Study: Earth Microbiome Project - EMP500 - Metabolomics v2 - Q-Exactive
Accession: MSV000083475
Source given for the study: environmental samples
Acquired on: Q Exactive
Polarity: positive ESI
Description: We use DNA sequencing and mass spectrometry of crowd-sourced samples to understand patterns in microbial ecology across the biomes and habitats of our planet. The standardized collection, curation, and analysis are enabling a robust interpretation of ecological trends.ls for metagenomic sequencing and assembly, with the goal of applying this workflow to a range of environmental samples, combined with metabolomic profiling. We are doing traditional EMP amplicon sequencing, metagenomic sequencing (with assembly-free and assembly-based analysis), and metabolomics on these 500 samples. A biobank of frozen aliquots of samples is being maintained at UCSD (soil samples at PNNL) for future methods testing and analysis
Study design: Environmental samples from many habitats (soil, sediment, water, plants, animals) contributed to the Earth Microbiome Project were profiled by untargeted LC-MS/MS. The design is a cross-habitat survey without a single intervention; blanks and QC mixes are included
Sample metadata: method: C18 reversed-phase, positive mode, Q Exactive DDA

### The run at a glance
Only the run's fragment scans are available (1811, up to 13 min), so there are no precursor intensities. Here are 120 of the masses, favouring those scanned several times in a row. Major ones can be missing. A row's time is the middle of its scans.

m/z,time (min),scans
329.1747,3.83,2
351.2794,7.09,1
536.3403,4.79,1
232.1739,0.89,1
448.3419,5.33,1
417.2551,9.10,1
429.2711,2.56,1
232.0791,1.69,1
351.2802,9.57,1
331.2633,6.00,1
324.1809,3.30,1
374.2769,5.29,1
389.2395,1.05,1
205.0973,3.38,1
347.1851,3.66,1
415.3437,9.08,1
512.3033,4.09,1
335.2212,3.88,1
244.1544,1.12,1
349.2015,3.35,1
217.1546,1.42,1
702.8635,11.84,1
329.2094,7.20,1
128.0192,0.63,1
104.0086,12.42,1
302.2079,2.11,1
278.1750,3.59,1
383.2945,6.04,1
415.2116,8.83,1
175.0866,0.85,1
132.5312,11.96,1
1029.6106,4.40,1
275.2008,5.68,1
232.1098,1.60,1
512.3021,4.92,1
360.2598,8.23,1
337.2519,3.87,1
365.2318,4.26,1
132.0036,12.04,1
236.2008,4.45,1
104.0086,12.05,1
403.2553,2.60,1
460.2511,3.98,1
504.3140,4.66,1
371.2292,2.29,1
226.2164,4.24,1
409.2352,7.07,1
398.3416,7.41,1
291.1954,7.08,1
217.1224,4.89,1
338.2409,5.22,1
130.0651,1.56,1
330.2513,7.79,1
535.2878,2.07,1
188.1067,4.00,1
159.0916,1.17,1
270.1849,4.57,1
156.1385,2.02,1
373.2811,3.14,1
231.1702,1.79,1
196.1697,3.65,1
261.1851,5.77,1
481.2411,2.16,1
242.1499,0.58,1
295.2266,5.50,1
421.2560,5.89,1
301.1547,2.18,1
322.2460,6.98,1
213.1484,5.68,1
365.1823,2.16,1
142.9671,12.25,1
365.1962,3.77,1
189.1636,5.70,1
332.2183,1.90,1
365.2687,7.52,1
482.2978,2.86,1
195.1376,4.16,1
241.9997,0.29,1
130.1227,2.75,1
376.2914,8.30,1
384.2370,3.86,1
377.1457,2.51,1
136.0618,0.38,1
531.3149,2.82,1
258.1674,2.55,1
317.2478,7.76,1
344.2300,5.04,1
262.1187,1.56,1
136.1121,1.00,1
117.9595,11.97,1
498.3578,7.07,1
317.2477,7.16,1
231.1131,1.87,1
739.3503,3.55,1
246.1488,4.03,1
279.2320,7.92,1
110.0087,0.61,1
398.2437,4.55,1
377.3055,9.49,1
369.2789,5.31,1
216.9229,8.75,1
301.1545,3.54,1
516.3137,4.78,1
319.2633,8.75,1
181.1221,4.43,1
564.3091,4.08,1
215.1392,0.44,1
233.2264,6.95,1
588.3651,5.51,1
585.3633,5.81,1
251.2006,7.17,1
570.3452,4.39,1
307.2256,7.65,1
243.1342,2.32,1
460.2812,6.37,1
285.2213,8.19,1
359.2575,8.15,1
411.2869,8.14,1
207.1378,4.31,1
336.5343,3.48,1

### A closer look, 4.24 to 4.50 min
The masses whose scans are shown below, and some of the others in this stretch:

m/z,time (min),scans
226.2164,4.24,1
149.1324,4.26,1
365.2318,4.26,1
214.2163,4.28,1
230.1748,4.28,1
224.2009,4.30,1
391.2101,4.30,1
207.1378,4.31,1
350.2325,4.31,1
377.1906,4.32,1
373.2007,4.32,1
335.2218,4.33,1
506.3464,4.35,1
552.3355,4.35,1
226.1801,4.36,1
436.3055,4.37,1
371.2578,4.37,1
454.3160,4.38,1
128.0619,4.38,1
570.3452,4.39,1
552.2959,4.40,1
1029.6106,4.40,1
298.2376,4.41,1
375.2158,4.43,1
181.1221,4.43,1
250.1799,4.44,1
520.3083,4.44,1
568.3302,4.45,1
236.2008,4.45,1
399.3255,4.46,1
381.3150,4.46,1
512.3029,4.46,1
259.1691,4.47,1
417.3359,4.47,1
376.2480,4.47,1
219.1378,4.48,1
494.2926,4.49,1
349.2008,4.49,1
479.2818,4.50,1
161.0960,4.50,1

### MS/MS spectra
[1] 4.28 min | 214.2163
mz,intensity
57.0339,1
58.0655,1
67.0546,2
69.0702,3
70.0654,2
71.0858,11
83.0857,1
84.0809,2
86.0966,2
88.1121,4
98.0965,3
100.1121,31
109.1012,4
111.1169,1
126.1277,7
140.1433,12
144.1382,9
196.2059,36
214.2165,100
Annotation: Ion C13H28NO+, likely [M+H]+ of C13H27NO; structure open. Estimated probability 0.96.
Assigned peaks: 67.0546: C5H7+; 69.0702: C5H9+; 70.0654: C4H8N+; 71.0858: C5H11+; 84.0809: C5H10N+; 86.0966: C5H12N+; 88.1121: C5H14N+; 98.0965: C6H12N+; 100.1121: C6H14N+; 109.1012: C8H13+; 126.1277: C8H16N+ (C5H12O lost); 140.1433: C9H18N+ (C4H10O lost); 144.1382: C8H18NO+ (C5H10 lost); 196.2059: C13H26N+ (H2O lost); 214.2165: C13H28NO+ precursor

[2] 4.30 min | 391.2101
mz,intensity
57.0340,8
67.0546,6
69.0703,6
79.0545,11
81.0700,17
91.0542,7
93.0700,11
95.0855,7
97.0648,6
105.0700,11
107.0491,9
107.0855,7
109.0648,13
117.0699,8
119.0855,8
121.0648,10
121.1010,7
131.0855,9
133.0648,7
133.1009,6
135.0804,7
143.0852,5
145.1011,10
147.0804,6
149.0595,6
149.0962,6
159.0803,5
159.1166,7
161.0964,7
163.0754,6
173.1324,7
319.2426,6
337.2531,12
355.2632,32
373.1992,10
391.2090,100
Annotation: Neutral losses: H2O to 373.1992. Low-mass fragments fit 173.1324 C13H17+, 159.1166 C12H15+, 149.0962 C10H13O+, 143.0852 C11H11+, 135.0804 C9H11O+, 121.1010 C9H13+, 121.0648 C8H9O+, 119.0855 C9H11+, 117.0699 C9H9+, 109.0648 C7H9O+, 107.0855 C8H11+, 107.0491 C7H7O+, 105.0700 C8H9+, 97.0648 C6H9O+, 95.0855 C7H11+, 93.0700 C7H9+, 91.0542 C7H7+, 81.0700 C6H9+, 79.0545 C6H7+, 69.0703 C5H9+, 67.0546 C5H7+. Often a marker: 91.0542 (benzyl or tropylium); isomers are possible.

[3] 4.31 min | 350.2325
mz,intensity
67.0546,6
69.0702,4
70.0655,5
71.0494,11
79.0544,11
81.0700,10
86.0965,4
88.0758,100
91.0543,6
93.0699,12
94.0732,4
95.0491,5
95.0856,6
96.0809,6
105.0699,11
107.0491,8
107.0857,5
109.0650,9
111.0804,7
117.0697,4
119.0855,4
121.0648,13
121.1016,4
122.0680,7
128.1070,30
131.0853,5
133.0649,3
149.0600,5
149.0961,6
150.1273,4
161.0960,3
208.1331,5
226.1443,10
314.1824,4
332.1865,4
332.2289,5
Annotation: Ion formula C20H32NO4+; adduct and structure open. Estimated probability 0.96.
Assigned peaks: 67.0546: C5H7+; 70.0655: C4H8N+; 71.0494: C4H7O+; 79.0544: C6H7+; 81.0700: C6H9+; 86.0965: C5H12N+; 88.0758: C4H10NO+; 91.0543: C7H7+; 93.0699: C7H9+; 95.0491: C6H7O+; 95.0856: C7H11+; 96.0809: C6H10N+; 105.0699: C8H9+; 107.0491: C7H7O+; 107.0857: C8H11+; 109.0650: C7H9O+; 111.0804: C7H11O+; 119.0855: C9H11+; 121.0648: C8H9O+; 128.1070: C7H14NO+; 149.0600: C9H9O2+; 149.0961: C10H13O+; 150.1273: C10H16N+; 208.1331: C12H18NO2+; 226.1443: C12H20NO3+

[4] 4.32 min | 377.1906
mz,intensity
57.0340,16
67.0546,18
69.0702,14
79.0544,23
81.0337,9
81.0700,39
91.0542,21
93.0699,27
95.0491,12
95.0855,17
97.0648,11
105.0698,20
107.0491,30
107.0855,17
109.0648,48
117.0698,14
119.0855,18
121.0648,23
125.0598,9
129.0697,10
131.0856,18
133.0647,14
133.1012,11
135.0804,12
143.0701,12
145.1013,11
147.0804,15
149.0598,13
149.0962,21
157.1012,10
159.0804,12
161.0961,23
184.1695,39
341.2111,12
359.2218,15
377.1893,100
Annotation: Low-mass fragments fit 157.1012 C12H13+, 149.0962 C10H13O+, 143.0701 C7H11O3+, 135.0804 C9H11O+, 129.0697 C10H9+, 125.0598 C7H9O2+, 121.0648 C8H9O+, 119.0855 C9H11+, 117.0698 C9H9+, 109.0648 C7H9O+, 107.0855 C8H11+, 107.0491 C7H7O+, 105.0698 C8H9+, 97.0648 C6H9O+, 95.0855 C7H11+, 95.0491 C6H7O+, 93.0699 C7H9+, 91.0542 C7H7+, 81.0700 C6H9+, 81.0337 C5H5O+, 79.0544 C6H7+, 69.0702 C5H9+, 67.0546 C5H7+, 57.0340 C3H5O+. Often a marker: 91.0542 (benzyl or tropylium); isomers are possible.

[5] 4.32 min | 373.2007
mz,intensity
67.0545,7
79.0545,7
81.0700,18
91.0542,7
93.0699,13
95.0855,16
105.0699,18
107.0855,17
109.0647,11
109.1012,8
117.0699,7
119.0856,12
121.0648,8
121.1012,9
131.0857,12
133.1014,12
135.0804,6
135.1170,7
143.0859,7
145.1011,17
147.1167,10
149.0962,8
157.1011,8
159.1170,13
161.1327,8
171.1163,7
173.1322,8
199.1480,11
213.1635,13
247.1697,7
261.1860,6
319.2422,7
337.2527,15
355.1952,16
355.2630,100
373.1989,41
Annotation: Ion formula C22H29O5+; adduct and structure open. This ion alone may not settle the call. Estimated probability 0.90.
Assigned peaks: 67.0545: C5H7+; 79.0545: C6H7+; 81.0700: C6H9+; 91.0542: C7H7+; 93.0699: C7H9+; 95.0855: C7H11+; 105.0699: C8H9+; 107.0855: C8H11+; 109.0647: C7H9O+; 109.1012: C8H13+; 117.0699: C9H9+; 119.0856: C9H11+; 121.0648: C8H9O+; 121.1012: C9H13+; 135.0804: C9H11O+; 135.1170: C10H15+; 143.0859: C11H11+; 147.1167: C11H15+; 149.0962: C10H13O+; 157.1011: C12H13+; 159.1170: C12H15+; 161.1327: C12H17+; 171.1163: C13H15+; 173.1322: C13H17+; 199.1480: C15H19+; 213.1635: C16H21+; 247.1697: C16H23O2+; 373.1989: C22H29O5+ precursor

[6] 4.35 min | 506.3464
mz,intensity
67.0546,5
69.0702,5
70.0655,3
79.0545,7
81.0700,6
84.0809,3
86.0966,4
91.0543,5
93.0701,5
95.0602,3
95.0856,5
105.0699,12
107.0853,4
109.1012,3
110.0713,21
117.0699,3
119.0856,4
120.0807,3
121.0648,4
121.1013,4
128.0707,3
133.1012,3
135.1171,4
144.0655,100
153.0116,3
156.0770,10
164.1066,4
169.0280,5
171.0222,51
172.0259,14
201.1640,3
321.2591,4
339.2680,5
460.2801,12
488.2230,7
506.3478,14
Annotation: Low-mass fragments fit 156.0770 C6H10N3O2+, 144.0655 C6H10NO3+, 110.0713 C5H8N3+, 105.0699 C8H9+, 81.0700 C6H9+, 79.0545 C6H7+, 69.0702 C5H9+. Often a marker: 110.0713 (histidine immonium); isomers are possible.

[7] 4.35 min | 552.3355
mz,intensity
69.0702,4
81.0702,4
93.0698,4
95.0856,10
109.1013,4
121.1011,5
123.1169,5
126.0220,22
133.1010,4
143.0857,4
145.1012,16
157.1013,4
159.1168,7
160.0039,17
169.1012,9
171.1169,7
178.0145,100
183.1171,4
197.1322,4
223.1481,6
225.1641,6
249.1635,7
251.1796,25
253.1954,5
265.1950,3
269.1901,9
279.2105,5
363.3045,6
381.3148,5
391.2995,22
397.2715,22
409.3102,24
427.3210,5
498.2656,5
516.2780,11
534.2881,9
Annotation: Low-mass fragments fit 171.1169 C13H15+, 169.1012 C13H13+, 159.1168 C12H15+, 121.1011 C9H13+, 95.0856 C7H11+.

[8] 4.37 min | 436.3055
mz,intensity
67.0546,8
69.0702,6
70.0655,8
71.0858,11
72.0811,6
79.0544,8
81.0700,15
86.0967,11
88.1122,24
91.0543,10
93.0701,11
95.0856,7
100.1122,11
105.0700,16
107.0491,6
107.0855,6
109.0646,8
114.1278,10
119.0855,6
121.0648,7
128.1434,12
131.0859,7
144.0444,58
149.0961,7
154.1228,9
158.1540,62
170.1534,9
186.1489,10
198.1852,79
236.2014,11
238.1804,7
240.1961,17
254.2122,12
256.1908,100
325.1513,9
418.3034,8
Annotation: Tentative composition C25H42NO5+. Estimated probability 0.77.
Assigned peaks: 67.0546: C5H7+; 69.0702: C5H9+; 70.0655: C4H8N+; 71.0858: C5H11+; 72.0811: C4H10N+; 79.0544: C6H7+; 81.0700: C6H9+; 86.0967: C5H12N+; 88.1122: C5H14N+; 91.0543: C7H7+; 93.0701: C7H9+; 95.0856: C7H11+; 100.1122: C6H14N+; 105.0700: C8H9+; 107.0491: C7H7O+; 107.0855: C8H11+; 109.0646: C7H9O+; 114.1278: C7H16N+; 119.0855: C9H11+; 121.0648: C8H9O+; 128.1434: C8H18N+; 144.0444: C9H6NO+; 149.0961: C10H13O+; 154.1228: C9H16NO+; 158.1540: C9H20NO+; 170.1534: C10H20NO+; 186.1489: C10H20NO2+; 198.1852: C12H24NO+; 236.2014: C15H26NO+; 238.1804: C14H24NO2+; 240.1961: C14H26NO2+; 254.2122: C15H28NO2+; 256.1908: C14H26NO3+

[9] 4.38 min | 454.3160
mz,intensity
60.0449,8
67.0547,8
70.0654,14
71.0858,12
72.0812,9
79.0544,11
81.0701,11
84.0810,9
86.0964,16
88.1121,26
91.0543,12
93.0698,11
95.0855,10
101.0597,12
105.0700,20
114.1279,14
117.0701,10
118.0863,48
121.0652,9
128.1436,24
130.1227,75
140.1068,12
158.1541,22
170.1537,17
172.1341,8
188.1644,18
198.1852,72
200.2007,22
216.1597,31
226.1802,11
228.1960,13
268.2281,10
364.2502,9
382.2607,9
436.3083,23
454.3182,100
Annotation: Tentative composition C25H44NO6+. Estimated probability 0.80.
Assigned peaks: 60.0449: C2H6NO+; 67.0547: C5H7+; 70.0654: C4H8N+; 71.0858: C5H11+; 72.0812: C4H10N+; 79.0544: C6H7+; 81.0701: C6H9+; 84.0810: C5H10N+; 86.0964: C5H12N+; 88.1121: C5H14N+; 91.0543: C7H7+; 93.0698: C7H9+; 95.0855: C7H11+; 101.0597: C5H9O2+; 105.0700: C8H9+; 114.1279: C7H16N+; 117.0701: C9H9+; 118.0863: C5H12NO2+; 121.0652: C8H9O+; 128.1436: C8H18N+; 130.1227: C7H16NO+; 140.1068: C8H14NO+; 158.1541: C9H20NO+; 170.1537: C10H20NO+; 172.1341: C9H18NO2+; 188.1644: C10H22NO2+; 198.1852: C12H24NO+; 200.2007: C12H26NO+; 216.1597: C11H22NO3+; 226.1802: C13H24NO2+; 228.1960: C13H26NO2+; 454.3182: C25H44NO6+ precursor

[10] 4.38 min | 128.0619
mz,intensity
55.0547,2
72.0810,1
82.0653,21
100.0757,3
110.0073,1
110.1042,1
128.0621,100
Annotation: Unknown.

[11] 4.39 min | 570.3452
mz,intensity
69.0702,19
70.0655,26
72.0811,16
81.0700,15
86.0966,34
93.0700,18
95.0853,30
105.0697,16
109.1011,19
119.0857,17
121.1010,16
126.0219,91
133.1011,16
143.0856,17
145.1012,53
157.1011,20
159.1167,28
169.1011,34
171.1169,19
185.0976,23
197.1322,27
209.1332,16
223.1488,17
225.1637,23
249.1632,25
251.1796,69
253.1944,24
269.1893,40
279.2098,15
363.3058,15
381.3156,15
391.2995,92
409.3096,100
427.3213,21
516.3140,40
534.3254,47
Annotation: Tentative composition C30H52NO7S+. Estimated probability 0.55. Likely class: Steroids and steroid derivatives.
Assigned peaks: 69.0702: C5H9+; 70.0655: C4H8N+; 72.0811: C4H10N+; 81.0700: C6H9+; 86.0966: C5H12N+; 93.0700: C7H9+; 95.0853: C7H11+; 105.0697: C8H9+; 109.1011: C8H13+; 119.0857: C9H11+; 121.1010: C9H13+; 126.0219: C2H8NO3S+; 143.0856: C11H11+; 157.1011: C12H13+; 159.1167: C12H15+; 169.1011: C13H13+; 171.1169: C13H15+; 197.1322: C15H17+; 209.1332: C16H17+; 223.1488: C17H19+; 225.1637: C17H21+; 249.1632: C19H21+; 251.1796: C19H23+; 253.1944: C19H25+; 269.1893: C19H25O+; 279.2098: C21H27+; 363.3058: C27H39+; 381.3156: C27H41O+; 391.2995: C28H39O+; 409.3096: C28H41O2+; 427.3213: C28H43O3+; 516.3140: C30H46NO4S+ (3 H2O lost); 534.3254: C30H48NO5S+ (2 H2O lost)

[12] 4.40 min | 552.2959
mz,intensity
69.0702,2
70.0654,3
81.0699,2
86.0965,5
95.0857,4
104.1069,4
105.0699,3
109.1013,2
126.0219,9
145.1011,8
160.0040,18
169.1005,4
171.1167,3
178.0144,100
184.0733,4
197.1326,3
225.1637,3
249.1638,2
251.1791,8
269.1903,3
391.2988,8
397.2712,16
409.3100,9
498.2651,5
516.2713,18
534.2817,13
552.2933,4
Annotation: Ion C27H47NNaO7S+, likely [M+Na]+ of C27H47NO7S; structure open. Estimated probability 0.91. Likely class: Steroids and steroid derivatives.
Structure candidates for C27H47NO7S [M+Na]+, most likely first: CC(CCC(=O)NC(CO)CS(=O)(=O)O)C1CCC2C3CCC4CC(O)CCC4(C)C3CC(O)C12C (0.45); CC(CCC(=O)NC(CO)CS(=O)(=O)O)C1CCC2C3C(O)CC4CC(O)CCC4(C)C3CCC12C (in silico) (0.07); none of these (0.48)
Assigned peaks: 86.0965: C5H12N+; 126.0219: C2H8NO3S+; 160.0040: C3H7NNaO3S+; 251.1791: C19H23+; 397.2712: C24H38NaO3+; 552.2933: C27H47NNaO7S+ precursor

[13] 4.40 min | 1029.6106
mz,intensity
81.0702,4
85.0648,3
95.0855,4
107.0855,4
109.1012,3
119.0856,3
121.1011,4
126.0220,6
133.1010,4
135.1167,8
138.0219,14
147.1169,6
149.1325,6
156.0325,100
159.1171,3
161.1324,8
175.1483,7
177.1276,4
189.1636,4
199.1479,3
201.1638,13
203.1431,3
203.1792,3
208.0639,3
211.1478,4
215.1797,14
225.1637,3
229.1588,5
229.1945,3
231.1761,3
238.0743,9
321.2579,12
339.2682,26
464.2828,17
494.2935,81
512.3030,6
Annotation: Low-mass fragments fit 161.1324 C12H17+, 149.1325 C11H17+, 147.1169 C11H15+, 135.1167 C10H15+.

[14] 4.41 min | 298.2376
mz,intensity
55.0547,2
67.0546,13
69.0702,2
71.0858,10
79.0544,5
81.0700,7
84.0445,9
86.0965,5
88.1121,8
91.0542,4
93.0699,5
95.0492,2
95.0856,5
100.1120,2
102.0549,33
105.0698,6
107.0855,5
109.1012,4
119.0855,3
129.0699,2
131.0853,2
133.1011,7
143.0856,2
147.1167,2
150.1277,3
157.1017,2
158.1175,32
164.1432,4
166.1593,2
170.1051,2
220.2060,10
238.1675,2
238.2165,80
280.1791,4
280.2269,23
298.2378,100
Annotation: Ion formula C17H32NO3+; adduct and structure open. Estimated probability 0.94.
Assigned peaks: 67.0546: C5H7+; 71.0858: C5H11+; 79.0544: C6H7+; 81.0700: C6H9+; 84.0445: C4H6NO+; 86.0965: C5H12N+; 88.1121: C5H14N+; 91.0542: C7H7+; 93.0699: C7H9+; 95.0856: C7H11+; 102.0549: C4H8NO2+; 105.0698: C8H9+; 107.0855: C8H11+; 109.1012: C8H13+; 158.1175: C8H16NO2+; 164.1432: C11H18N+; 220.2060: C15H26N+ (C2H6O3 lost); 238.2165: C15H28NO+ (C2H4O2 lost); 280.2269: C17H30NO2+ (H2O lost); 298.2378: C17H32NO3+ precursor

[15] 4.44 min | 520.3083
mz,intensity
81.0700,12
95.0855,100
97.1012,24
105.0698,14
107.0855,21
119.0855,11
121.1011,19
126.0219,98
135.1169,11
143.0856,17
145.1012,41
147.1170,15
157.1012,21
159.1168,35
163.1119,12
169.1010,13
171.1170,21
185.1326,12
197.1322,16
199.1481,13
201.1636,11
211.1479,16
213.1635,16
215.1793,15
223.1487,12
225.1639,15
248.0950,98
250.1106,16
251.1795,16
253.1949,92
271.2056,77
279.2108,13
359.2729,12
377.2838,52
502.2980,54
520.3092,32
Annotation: Tentative composition C29H46NO5S+. This ion alone may not settle the call. Estimated probability 0.70.
Assigned peaks: 81.0700: C6H9+; 95.0855: C7H11+; 97.1012: C7H13+; 105.0698: C8H9+; 107.0855: C8H11+; 119.0855: C9H11+; 121.1011: C9H13+; 126.0219: C2H8NO3S+; 135.1169: C10H15+; 143.0856: C11H11+; 147.1170: C11H15+; 157.1012: C12H13+; 159.1168: C12H15+; 163.1119: C11H15O+; 169.1010: C13H13+; 171.1170: C13H15+; 185.1326: C14H17+; 197.1322: C15H17+; 199.1481: C15H19+; 201.1636: C15H21+; 211.1479: C16H19+; 213.1635: C16H21+; 215.1793: C16H23+; 223.1487: C17H19+; 225.1639: C17H21+; 248.0950: C10H18NO4S+; 250.1106: C10H20NO4S+; 251.1795: C19H23+; 253.1949: C19H25+; 271.2056: C19H27O+; 279.2108: C21H27+; 359.2729: C27H35+; 377.2838: C27H37O+; 502.2980: C29H44NO4S+ (H2O lost); 520.3092: C29H46NO5S+ precursor

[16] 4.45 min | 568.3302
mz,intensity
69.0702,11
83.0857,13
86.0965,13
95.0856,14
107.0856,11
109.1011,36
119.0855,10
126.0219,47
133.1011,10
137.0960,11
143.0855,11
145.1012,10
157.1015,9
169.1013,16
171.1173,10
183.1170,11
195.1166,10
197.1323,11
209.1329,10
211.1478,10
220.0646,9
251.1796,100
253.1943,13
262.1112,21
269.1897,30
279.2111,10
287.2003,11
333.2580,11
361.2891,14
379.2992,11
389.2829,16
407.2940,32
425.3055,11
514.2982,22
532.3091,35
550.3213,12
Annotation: Tentative composition C30H50NO7S+. Estimated probability 0.80.
Assigned peaks: 69.0702: C5H9+; 83.0857: C6H11+; 86.0965: C5H12N+; 95.0856: C7H11+; 107.0856: C8H11+; 109.1011: C8H13+; 119.0855: C9H11+; 126.0219: C2H8NO3S+; 137.0960: C9H13O+; 143.0855: C11H11+; 157.1015: C12H13+; 169.1013: C13H13+; 171.1173: C13H15+; 183.1170: C14H15+; 195.1166: C15H15+; 197.1323: C15H17+; 209.1329: C16H17+; 211.1478: C16H19+; 220.0646: C8H14NO4S+; 251.1796: C19H23+; 253.1943: C19H25+; 262.1112: C11H20NO4S+; 269.1897: C19H25O+; 279.2111: C21H27+; 287.2003: C19H27O2+; 361.2891: C27H37+; 379.2992: C27H39O+; 389.2829: C28H37O+; 407.2940: C28H39O2+; 425.3055: C28H41O3+; 514.2982: C30H44NO4S+ (3 H2O lost); 532.3091: C30H46NO5S+ (2 H2O lost); 550.3213: C30H48NO6S+ (H2O lost)

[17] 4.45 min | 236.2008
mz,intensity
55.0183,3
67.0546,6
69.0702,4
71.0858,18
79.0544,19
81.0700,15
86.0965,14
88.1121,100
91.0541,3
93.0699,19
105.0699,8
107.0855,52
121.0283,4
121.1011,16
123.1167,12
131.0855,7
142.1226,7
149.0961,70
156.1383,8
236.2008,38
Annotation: Tentatively the lipid FA 10:3 amide of 2-methylbutylamine (C15H25NO, [M+H]+). Estimated probability 0.55.
Assigned peaks: 67.0546: C5H7+; 69.0702: C5H9+; 71.0858: C5H11+; 79.0544: C6H7+; 81.0700: C6H9+; 86.0965: C5H12N+; 88.1121: C5H14N+; 93.0699: C7H9+; 105.0699: C8H9+; 107.0855: C8H11+; 121.1011: C9H13+; 123.1167: C9H15+; 142.1226: C8H16NO+ (C7H10 lost); 149.0961: C10H13O+ (C5H13N lost); 156.1383: C9H18NO+ (C6H8 lost); 236.2008: C15H26NO+ precursor

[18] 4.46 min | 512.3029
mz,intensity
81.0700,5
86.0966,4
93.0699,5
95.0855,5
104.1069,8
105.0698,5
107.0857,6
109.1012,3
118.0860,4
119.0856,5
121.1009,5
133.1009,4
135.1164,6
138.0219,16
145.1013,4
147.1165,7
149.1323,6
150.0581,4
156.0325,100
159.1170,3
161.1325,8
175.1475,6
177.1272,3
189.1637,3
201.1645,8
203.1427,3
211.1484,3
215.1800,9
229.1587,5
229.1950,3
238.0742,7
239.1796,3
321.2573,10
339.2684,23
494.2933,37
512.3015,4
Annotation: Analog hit: a known compound | CC(CCC(=O)NC(CCS(=O)(=O)O)C(=O)O)C1CCC2C3C(O)CC4CC(O)CCC4(C)C3CCC12C | [M+H-H2O]+ | delta -27.9949 | -CO. 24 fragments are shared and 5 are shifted. That gives C27H46NO6S+. Treat the relationship as a lead only.
Assigned peaks: 107.0857: C8H11+; 119.0856: C9H11+; 121.1009: C9H13+; 135.1164: C10H15+; 138.0219: C3H8NO3S+; 147.1165: C11H15+; 149.1323: C11H17+; 156.0325: C3H10NO4S+; 159.1170: C12H15+; 161.1325: C12H17+; 175.1475: C13H19+; 177.1272: C12H17O+; 189.1637: C14H21+; 201.1645: C15H21+; 203.1427: C14H19O+; 211.1484: C16H19+; 215.1800: C16H23+; 229.1587: C16H21O+; 229.1950: C17H25+; 238.0742: C8H16NO5S+; 239.1796: C18H23+; 321.2573: C24H33+; 339.2684: C24H35O+; 494.2933: C27H44NO5S+ (H2O lost); 512.3015: C27H46NO6S+ precursor

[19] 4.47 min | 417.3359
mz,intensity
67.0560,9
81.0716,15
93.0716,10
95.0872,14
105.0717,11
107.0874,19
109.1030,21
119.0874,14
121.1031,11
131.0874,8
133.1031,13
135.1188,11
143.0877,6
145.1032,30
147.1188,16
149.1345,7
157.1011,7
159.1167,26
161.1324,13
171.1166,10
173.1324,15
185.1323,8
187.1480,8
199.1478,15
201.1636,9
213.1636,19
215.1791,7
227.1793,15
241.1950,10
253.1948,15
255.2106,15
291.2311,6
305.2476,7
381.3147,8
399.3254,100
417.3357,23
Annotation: Ion formula C27H45O3+; adduct and structure open. This scan alone may not settle the call. Estimated probability 0.98.
Assigned peaks: 157.1011: C12H13+; 159.1167: C12H15+; 161.1324: C12H17+; 171.1166: C13H15+; 173.1324: C13H17+; 185.1323: C14H17+; 187.1480: C14H19+; 199.1478: C15H19+; 201.1636: C15H21+; 213.1636: C16H21+; 215.1791: C16H23+; 227.1793: C17H23+; 241.1950: C18H25+; 255.2106: C19H27+; 291.2311: C19H31O2+; 305.2476: C20H33O2+; 381.3147: C27H41O+ (2 H2O lost); 399.3254: C27H43O2+ (H2O lost); 417.3357: C27H45O3+ precursor

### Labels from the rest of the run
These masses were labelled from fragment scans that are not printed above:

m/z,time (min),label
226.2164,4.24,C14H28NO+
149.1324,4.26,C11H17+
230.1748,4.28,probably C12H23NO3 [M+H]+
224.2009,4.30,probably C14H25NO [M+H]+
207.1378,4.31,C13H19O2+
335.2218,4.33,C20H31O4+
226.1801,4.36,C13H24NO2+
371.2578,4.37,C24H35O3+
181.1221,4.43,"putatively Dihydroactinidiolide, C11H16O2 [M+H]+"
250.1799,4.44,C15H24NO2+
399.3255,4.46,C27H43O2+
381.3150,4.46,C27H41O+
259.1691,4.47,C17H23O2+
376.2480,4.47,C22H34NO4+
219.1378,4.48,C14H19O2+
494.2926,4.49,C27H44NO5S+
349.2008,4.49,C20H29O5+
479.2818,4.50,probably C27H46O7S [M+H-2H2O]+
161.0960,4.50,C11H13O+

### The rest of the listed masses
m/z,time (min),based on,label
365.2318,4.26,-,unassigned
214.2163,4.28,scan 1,probably C13H27NO [M+H]+
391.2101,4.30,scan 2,unassigned
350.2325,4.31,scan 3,C20H32NO4+
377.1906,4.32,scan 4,unassigned
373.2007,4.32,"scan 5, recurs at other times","probably C22H29O5+ (perhaps background, or a peak's tail)"
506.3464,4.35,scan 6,unassigned
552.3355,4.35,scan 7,unassigned
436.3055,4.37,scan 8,tentatively C25H42NO5+
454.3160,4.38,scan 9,tentatively C25H44NO6+
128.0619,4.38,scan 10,unassigned
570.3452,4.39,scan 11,tentatively C30H52NO7S+
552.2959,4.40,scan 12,probably C27H47NO7S [M+Na]+
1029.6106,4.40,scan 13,unassigned
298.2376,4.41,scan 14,C17H32NO3+
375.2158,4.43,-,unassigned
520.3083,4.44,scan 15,tentatively C29H46NO5S+
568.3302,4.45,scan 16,tentatively C30H50NO7S+
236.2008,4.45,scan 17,"tentatively FA 10:3 amide of 2-methylbutylamine, C15H25NO [M+H]+"
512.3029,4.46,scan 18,C27H46NO6S+
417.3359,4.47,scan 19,probably C27H45O3+